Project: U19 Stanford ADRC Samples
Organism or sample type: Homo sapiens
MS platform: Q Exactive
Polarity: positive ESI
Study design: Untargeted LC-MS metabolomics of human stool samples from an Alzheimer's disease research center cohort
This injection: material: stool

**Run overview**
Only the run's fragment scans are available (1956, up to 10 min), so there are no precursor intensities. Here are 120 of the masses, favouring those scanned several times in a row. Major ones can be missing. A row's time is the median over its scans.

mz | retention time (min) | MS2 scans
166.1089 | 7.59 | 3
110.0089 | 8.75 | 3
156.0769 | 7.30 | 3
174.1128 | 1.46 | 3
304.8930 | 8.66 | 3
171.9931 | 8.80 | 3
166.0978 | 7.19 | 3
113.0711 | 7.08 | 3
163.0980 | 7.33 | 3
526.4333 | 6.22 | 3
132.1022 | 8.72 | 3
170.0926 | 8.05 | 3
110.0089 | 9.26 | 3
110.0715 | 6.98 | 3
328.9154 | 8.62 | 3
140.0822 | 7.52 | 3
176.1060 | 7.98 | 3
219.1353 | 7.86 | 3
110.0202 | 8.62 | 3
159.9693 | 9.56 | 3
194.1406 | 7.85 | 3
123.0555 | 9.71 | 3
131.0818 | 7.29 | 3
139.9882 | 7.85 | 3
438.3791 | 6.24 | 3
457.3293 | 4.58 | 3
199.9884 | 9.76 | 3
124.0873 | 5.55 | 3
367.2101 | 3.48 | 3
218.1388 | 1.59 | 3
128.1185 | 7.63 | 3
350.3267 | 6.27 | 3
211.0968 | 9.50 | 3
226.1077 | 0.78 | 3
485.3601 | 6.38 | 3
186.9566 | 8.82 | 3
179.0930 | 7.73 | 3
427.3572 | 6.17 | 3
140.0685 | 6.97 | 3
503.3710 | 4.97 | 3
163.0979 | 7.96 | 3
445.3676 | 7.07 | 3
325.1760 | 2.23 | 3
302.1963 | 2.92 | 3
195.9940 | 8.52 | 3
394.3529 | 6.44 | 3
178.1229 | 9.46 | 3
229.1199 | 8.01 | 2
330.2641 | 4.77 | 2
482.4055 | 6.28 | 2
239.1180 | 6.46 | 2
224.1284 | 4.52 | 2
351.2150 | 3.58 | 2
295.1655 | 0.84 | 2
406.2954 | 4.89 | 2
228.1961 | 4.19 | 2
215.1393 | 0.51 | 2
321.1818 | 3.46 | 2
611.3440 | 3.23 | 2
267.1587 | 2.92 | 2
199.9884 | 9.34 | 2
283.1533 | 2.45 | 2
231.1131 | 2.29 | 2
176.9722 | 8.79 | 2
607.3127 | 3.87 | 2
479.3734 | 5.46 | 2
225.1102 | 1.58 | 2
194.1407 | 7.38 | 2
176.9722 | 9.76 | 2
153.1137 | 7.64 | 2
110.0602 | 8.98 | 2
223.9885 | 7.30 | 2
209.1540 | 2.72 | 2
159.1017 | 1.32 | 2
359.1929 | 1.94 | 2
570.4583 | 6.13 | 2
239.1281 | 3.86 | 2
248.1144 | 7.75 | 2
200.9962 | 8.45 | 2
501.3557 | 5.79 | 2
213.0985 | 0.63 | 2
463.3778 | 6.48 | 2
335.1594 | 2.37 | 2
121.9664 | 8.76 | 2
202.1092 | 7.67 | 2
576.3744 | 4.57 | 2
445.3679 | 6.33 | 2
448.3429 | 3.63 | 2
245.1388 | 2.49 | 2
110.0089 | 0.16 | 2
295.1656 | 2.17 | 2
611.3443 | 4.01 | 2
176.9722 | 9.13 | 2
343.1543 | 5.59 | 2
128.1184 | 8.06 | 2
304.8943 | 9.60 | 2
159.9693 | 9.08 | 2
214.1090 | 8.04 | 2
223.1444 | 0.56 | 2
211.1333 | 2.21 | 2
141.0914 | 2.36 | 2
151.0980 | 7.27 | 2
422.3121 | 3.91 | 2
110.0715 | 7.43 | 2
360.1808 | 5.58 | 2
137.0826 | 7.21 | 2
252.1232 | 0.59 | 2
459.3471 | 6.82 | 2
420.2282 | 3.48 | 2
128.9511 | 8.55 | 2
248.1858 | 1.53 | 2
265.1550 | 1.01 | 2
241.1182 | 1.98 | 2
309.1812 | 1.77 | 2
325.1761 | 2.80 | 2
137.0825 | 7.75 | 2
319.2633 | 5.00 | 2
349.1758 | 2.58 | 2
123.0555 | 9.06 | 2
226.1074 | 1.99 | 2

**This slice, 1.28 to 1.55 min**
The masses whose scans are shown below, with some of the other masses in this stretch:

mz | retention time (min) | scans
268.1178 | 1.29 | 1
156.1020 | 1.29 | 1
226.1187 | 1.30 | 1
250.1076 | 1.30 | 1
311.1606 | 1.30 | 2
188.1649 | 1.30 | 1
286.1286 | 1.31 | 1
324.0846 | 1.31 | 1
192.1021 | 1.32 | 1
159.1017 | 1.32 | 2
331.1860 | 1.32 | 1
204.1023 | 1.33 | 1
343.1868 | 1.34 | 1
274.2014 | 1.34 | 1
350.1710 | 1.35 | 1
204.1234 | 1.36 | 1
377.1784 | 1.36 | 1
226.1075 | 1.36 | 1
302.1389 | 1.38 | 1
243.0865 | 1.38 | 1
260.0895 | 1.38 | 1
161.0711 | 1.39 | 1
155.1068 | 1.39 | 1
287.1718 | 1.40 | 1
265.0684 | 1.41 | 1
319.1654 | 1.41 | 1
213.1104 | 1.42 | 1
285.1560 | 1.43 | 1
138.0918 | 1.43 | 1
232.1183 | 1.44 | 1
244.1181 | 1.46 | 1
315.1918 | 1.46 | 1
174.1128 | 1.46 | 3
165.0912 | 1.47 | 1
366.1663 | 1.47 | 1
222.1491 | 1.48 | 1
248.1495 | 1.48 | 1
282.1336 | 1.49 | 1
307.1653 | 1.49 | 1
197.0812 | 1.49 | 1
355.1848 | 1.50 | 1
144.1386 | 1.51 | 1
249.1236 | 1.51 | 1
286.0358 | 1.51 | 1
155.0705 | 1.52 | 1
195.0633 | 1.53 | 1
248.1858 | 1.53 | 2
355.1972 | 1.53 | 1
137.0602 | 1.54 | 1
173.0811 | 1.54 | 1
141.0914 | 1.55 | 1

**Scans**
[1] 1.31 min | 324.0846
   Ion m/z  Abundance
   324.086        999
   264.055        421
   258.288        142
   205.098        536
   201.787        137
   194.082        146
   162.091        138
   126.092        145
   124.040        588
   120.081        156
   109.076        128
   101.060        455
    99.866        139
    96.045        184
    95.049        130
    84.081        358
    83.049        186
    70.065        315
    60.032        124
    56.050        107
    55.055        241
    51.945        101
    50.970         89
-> Ion C13H19KNO6+, likely [M+K]+ of C13H19NO6; structure open. This ion alone may not settle the call. Confidence 0.85.

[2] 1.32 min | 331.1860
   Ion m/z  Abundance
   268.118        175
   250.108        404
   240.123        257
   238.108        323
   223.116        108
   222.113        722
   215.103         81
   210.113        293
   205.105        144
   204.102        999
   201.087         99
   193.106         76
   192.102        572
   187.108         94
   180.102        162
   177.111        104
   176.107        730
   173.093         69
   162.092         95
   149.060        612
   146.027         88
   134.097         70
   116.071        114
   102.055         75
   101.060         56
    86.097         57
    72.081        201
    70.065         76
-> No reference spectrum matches. Tentative formulas, best first: C15H27N2O6+ 0.10. Neutral losses: C3H9NO2 to 240.123. Fragments with one fitting formula: 134.097 C9H12N+, 116.071 C5H10NO2+, 102.055 C4H8NO2+, 72.081 C4H10N+, 70.065 C4H8N+.

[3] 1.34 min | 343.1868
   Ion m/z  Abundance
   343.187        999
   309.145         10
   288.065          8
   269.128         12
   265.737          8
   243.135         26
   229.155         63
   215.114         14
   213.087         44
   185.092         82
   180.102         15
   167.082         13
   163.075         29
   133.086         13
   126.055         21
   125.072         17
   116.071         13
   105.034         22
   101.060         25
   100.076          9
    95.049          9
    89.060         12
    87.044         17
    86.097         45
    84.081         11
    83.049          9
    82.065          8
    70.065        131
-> Peaks explained: 229.155 C11H21N2O3+, 185.092 C8H13N2O3+, 86.097 C5H12N+, 70.065 C4H8N+. Best ion formula, uncertain: C16H27N2O6+. Confidence 0.63.

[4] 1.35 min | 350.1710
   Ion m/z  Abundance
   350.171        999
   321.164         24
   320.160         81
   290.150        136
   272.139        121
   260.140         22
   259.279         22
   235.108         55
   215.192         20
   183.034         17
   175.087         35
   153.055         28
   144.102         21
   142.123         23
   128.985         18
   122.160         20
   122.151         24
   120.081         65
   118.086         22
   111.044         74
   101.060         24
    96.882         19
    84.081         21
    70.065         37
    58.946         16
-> Best ion formula, uncertain: C17H24N3O5+. This scan alone may not settle the call. Confidence 0.72.
Structure candidates for C17H23N3O5 [M+H]+, most likely first: CC(=O)Nc1c([N+](=O)[O-])cc2c(c1N1CCCC1)CC(O)C(C)(C)O2 (0.24); not listed (0.76)

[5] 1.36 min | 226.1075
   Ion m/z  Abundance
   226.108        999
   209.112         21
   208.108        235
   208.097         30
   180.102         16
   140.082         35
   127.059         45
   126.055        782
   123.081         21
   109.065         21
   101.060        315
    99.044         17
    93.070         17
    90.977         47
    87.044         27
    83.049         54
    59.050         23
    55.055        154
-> Fragments: 126.055 C6H8NO2+, 101.060 C5H9O2+, 83.049 C5H7O+, 55.055 C4H7+. Ion C11H16NO4+, likely [M+H]+ of C11H15NO4; structure open. Confidence 0.85.
Structure candidates for C11H15NO4 [M+H]+, most likely first: 5-(3-hydroxy-2-methyl-4-oxo-1-pyridinyl)pentanoic acid, Cc1c(O)c(=O)ccn1CCCCC(=O)O (0.18); not listed (0.82)

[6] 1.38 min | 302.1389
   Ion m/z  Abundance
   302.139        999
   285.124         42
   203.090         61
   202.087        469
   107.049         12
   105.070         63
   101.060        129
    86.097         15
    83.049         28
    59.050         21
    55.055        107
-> Peaks explained: 202.087 C12H12NO2+, 101.060 C5H9O2+, 55.055 C4H7+. Best ion formula, uncertain: C17H20NO4+. Confidence 0.73.

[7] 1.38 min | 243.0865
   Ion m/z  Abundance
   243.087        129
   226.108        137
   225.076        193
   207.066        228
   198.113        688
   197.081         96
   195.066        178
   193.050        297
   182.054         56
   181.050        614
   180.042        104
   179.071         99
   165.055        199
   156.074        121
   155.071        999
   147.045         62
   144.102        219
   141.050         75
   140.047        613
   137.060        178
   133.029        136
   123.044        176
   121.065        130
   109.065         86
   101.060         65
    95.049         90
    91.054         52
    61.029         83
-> Assigned ions: 225.076 C11H13O5+, 207.066 C11H11O4+, 193.050 C10H9O4+, 181.050 C9H9O4+, 165.055 C9H9O3+, 155.071 C8H11O3+. [M+H]+ of C11H14O6; a weak lead is 2,3-dihydroxy-1-(4-hydroxy-3,5-dimethoxyphenyl)propan-1-one, COc1cc(C(=O)C(O)CO)cc(OC)c1O or something close to it. Confidence 0.51.
Structure candidates for C11H14O6 [M+H]+, most likely first: 2,3-dihydroxy-1-(4-hydroxy-3,5-dimethoxyphenyl)propan-1-one, COc1cc(C(=O)C(O)CO)cc(OC)c1O (0.42); not listed (0.58)

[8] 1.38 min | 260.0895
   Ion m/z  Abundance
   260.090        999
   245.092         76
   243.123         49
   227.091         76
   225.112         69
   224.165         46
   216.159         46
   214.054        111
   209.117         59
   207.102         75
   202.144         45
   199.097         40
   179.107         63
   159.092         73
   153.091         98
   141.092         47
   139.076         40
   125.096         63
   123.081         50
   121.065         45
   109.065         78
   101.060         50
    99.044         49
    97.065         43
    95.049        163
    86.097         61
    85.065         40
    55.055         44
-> Assigned ions: 153.091 C9H13O2+, 109.065 C7H9O+, 95.049 C6H7O+. [M+Na]+ of C12H15NO4; best candidate, uncertain: Ethopabate, CCOc1cc(NC(C)=O)ccc1C(=O)OC. Confidence 0.57.
Structure candidates for C12H15NO4 [M+Na]+, most likely first: Ethopabate, CCOc1cc(NC(C)=O)ccc1C(=O)OC (0.57); not listed (0.43)

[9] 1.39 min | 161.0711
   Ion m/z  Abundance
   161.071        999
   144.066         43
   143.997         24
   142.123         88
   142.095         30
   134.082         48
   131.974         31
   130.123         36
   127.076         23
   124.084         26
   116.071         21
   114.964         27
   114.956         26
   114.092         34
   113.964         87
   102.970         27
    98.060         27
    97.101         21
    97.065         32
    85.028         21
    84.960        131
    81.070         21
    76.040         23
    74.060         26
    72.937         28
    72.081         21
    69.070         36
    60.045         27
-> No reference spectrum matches. No confident formula. Fragments with one fitting formula: 97.101 C7H13+, 97.065 C6H9O+, 81.070 C6H9+, 69.070 C5H9+.

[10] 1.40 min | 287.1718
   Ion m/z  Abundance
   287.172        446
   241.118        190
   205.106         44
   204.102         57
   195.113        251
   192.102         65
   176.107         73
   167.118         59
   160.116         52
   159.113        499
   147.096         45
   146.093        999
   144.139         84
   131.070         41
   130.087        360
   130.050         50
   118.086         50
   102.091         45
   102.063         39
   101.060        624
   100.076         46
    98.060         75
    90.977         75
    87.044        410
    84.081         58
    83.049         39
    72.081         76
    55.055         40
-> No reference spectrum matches. Tentative formulas, best first: C12H23N4O4+ 0.49. Fragments with one fitting formula: 159.113 C7H15N2O2+, 146.093 C5H12N3O2+, 130.087 C6H12NO2+, 101.060 C5H9O2+, 87.044 C4H7O2+.

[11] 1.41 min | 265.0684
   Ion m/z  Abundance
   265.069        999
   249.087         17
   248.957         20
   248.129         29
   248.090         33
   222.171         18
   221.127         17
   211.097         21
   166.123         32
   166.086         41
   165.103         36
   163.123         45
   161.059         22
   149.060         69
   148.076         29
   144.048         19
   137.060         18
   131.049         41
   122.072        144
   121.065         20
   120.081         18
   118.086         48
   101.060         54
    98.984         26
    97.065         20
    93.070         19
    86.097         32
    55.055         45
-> Appears at about the same time as scan 7, and the two masses fit one molecule, C11H14O6, as [M+H]+ there and [M+Na]+ here. Without that clue: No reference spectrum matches. No confident formula. Fragments with one fitting formula: 122.072 C6H8N3+, 118.086 C5H12NO2+, 101.060 C5H9O2+, 86.097 C5H12N+, 55.055 C4H7+.

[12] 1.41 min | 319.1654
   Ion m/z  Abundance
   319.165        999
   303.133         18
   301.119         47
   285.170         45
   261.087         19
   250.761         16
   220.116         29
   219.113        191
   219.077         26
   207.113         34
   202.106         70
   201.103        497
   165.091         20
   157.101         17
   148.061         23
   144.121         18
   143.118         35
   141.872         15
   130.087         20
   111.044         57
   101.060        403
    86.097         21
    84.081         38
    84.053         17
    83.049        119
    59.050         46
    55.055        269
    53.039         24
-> Best ion formula, uncertain: C17H23N2O4+. This ion alone may not settle the call. Confidence 0.68.

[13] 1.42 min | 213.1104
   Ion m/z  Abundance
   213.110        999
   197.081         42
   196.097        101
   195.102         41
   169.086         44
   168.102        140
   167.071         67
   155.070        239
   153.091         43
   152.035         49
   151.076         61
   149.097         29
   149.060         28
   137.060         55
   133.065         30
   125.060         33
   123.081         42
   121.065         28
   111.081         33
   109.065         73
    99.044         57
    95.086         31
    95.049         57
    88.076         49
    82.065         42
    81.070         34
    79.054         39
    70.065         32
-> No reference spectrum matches. No confident formula. Fragments with one fitting formula: 167.071 C9H11O3+, 155.070 C8H11O3+, 109.065 C7H9O+, 99.044 C5H7O2+, 95.049 C6H7O+.

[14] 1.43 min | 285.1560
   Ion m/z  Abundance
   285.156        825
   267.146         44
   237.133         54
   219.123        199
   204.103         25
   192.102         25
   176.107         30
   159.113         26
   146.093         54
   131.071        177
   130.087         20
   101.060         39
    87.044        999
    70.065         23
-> Best ion formula, uncertain: C12H21N4O4+. Confidence 0.68.

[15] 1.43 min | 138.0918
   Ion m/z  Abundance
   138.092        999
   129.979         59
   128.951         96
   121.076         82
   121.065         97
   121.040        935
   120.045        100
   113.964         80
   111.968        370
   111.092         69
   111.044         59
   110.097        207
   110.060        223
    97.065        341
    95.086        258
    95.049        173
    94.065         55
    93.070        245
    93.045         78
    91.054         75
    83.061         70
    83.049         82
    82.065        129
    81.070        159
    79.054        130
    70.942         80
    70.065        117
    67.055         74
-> Assigned product ions: 110.060 C6H8NO+, 97.065 C6H9O+, 95.086 C7H11+, 93.070 C7H9+. Best ion formula, uncertain: C8H12NO+. Confidence 0.78.

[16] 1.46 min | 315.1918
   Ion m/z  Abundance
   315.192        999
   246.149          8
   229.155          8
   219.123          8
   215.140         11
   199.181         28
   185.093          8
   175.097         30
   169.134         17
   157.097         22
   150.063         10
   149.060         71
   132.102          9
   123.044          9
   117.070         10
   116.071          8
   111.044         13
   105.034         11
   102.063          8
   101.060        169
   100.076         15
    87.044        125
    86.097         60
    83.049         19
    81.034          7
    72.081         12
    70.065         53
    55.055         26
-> Assigned product ions: 149.060 C9H9O2+, 101.060 C5H9O2+, 87.044 C4H7O2+. Best ion formula, uncertain: C15H27N2O5+. Confidence 0.53.

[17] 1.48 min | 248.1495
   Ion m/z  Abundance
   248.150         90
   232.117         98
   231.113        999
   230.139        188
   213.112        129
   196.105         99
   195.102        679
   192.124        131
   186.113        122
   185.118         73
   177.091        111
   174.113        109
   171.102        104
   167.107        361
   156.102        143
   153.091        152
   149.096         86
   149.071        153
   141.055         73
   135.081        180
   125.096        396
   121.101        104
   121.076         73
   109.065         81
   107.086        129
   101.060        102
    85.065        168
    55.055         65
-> Peaks explained: 230.139 C11H20NO4+, 195.102 C11H15O3+, 167.107 C10H15O2+, 135.081 C9H11O+, 125.096 C8H13O+, 85.065 C5H9O+. Ion C11H22NO5+, likely [M+NH4]+ of C11H18O5; structure open. Confidence 0.98.

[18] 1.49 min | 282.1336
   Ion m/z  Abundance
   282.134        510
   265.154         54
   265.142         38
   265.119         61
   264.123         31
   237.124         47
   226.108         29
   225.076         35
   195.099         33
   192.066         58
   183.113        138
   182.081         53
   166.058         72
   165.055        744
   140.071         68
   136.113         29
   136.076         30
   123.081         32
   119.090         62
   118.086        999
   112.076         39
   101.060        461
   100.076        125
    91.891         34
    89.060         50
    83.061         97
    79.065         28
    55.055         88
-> Best ion formula, uncertain: C14H20NO5+. Confidence 0.64.

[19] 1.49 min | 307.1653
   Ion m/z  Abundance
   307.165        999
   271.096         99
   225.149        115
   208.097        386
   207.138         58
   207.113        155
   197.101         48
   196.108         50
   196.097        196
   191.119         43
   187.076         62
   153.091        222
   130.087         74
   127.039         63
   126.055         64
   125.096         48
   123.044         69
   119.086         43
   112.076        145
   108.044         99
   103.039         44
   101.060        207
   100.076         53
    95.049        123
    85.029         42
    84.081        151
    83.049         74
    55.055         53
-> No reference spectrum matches. Tentative formulas, best first: C16H23N2O4+ 0.74. The first would be C16H22N2O4 as [M+H]+. Assuming C16H23N2O4+: fragment formulas: 208.097 C11H14NO3+, 207.113 C11H15N2O2+, 196.097 C10H14NO3+, 153.091 C9H13O2+, 101.060 C5H9O2+, 84.081 C5H10N+.

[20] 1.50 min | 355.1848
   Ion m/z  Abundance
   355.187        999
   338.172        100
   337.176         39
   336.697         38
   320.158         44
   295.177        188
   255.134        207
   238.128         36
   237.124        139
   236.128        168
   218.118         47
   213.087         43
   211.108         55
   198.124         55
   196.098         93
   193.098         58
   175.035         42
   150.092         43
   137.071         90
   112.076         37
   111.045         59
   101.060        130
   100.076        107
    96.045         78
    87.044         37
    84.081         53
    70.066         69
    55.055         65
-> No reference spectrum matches. No confident formula. Fragments with one fitting formula: 137.071 C7H9N2O+, 101.060 C5H9O2+, 100.076 C5H10NO+, 96.045 C5H6NO+, 70.066 C4H8N+.

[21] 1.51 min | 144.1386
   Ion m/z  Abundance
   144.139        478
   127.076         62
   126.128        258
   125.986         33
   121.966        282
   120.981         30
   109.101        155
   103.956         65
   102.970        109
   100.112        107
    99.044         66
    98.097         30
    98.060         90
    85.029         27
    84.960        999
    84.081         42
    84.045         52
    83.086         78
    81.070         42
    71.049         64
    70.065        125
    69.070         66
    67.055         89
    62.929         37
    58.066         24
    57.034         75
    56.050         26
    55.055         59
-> Assigned product ions: 126.128 C8H16N+, 109.101 C8H13+, 100.112 C6H14N+, 83.086 C6H11+, 70.065 C4H8N+, 67.055 C5H7+. Ion C8H18NO+, likely [M+H]+ of C8H17NO; structure open. Some main peaks are unassigned, so the spectrum may be mixed.

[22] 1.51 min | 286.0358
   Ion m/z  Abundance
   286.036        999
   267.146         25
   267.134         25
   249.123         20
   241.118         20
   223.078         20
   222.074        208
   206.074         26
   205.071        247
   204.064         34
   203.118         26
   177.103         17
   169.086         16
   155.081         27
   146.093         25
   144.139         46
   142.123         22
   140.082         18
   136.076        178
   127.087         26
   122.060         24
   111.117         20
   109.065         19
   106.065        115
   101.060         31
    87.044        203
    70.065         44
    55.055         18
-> Assigned product ions: 222.074 C9H13NNaO4+, 205.071 C8H13O6+. Best ion formula, uncertain: C9H13NNaO6S+. Confidence 0.60.
Structure candidates for C9H13NO6S [M+Na]+, most likely first: epinephrine sulfate, CNCC(O)c1ccc(OS(=O)(=O)O)c(O)c1 (0.14); not listed (0.86)

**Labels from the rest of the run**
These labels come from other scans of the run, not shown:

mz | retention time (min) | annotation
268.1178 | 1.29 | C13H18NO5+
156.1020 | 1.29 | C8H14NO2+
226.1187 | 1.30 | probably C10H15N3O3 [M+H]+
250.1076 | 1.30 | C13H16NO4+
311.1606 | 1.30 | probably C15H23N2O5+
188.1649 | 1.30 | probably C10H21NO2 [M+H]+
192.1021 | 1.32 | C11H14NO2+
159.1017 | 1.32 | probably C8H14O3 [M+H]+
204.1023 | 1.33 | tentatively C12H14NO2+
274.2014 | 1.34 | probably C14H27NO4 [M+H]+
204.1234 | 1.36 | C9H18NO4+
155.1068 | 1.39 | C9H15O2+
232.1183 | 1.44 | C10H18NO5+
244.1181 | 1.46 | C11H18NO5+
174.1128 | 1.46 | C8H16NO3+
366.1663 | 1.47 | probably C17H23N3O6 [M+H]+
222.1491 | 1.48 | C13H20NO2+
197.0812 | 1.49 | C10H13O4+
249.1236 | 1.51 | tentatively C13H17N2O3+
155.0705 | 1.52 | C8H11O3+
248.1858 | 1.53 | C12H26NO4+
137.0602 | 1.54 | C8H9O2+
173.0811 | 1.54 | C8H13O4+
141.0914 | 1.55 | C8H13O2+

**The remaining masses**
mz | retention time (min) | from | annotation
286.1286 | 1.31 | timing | probably [M+H]+ of the molecule that gives 324.0846 (C13H19NO6)
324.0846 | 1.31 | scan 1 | probably C13H19NO6 [M+K]+
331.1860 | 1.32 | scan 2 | not assigned
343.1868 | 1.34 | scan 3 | tentatively C16H27N2O6+
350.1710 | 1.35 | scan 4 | tentatively C17H24N3O5+
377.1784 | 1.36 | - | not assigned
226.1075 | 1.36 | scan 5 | probably C11H15NO4 [M+H]+
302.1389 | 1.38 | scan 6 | tentatively C17H20NO4+
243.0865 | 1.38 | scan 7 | tentatively 2,3-dihydroxy-1-(4-hydroxy-3,5-dimethoxyphenyl)propan-1-one or an isomer, C11H14O6 [M+H]+
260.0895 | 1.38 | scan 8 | tentatively Ethopabate, C12H15NO4 [M+Na]+
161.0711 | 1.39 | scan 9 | not assigned
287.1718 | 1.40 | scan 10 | not assigned
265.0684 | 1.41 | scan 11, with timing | probably [M+Na]+ of the molecule that gives 243.0865 (C11H14O6)
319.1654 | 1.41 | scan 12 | tentatively C17H23N2O4+
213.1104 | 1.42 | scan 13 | not assigned
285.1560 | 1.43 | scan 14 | tentatively C12H21N4O4+
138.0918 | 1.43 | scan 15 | tentatively C8H12NO+
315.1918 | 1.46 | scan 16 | tentatively C15H27N2O5+
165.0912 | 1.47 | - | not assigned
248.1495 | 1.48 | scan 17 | probably C11H18O5 [M+NH4]+
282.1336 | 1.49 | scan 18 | tentatively C14H20NO5+
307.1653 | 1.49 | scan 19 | not assigned
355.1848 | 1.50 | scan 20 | not assigned
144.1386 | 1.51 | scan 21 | probably C8H17NO [M+H]+ (the spectrum may be mixed)
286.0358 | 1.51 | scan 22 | tentatively C9H13NNaO6S+
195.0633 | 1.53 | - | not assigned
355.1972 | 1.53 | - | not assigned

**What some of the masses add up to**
- At 1.31 min, 2 masses probably come from one molecule, C13H19NO6: 324.0846 [M+K]+ and 286.1286 [M+H]+.
- At 1.38 min, 2 masses probably come from one molecule, tentatively 2,3-dihydroxy-1-(4-hydroxy-3,5-dimethoxyphenyl)propan-1-one or an isomer (C11H14O6): 243.0865 [M+H]+ and 265.0684 [M+Na]+.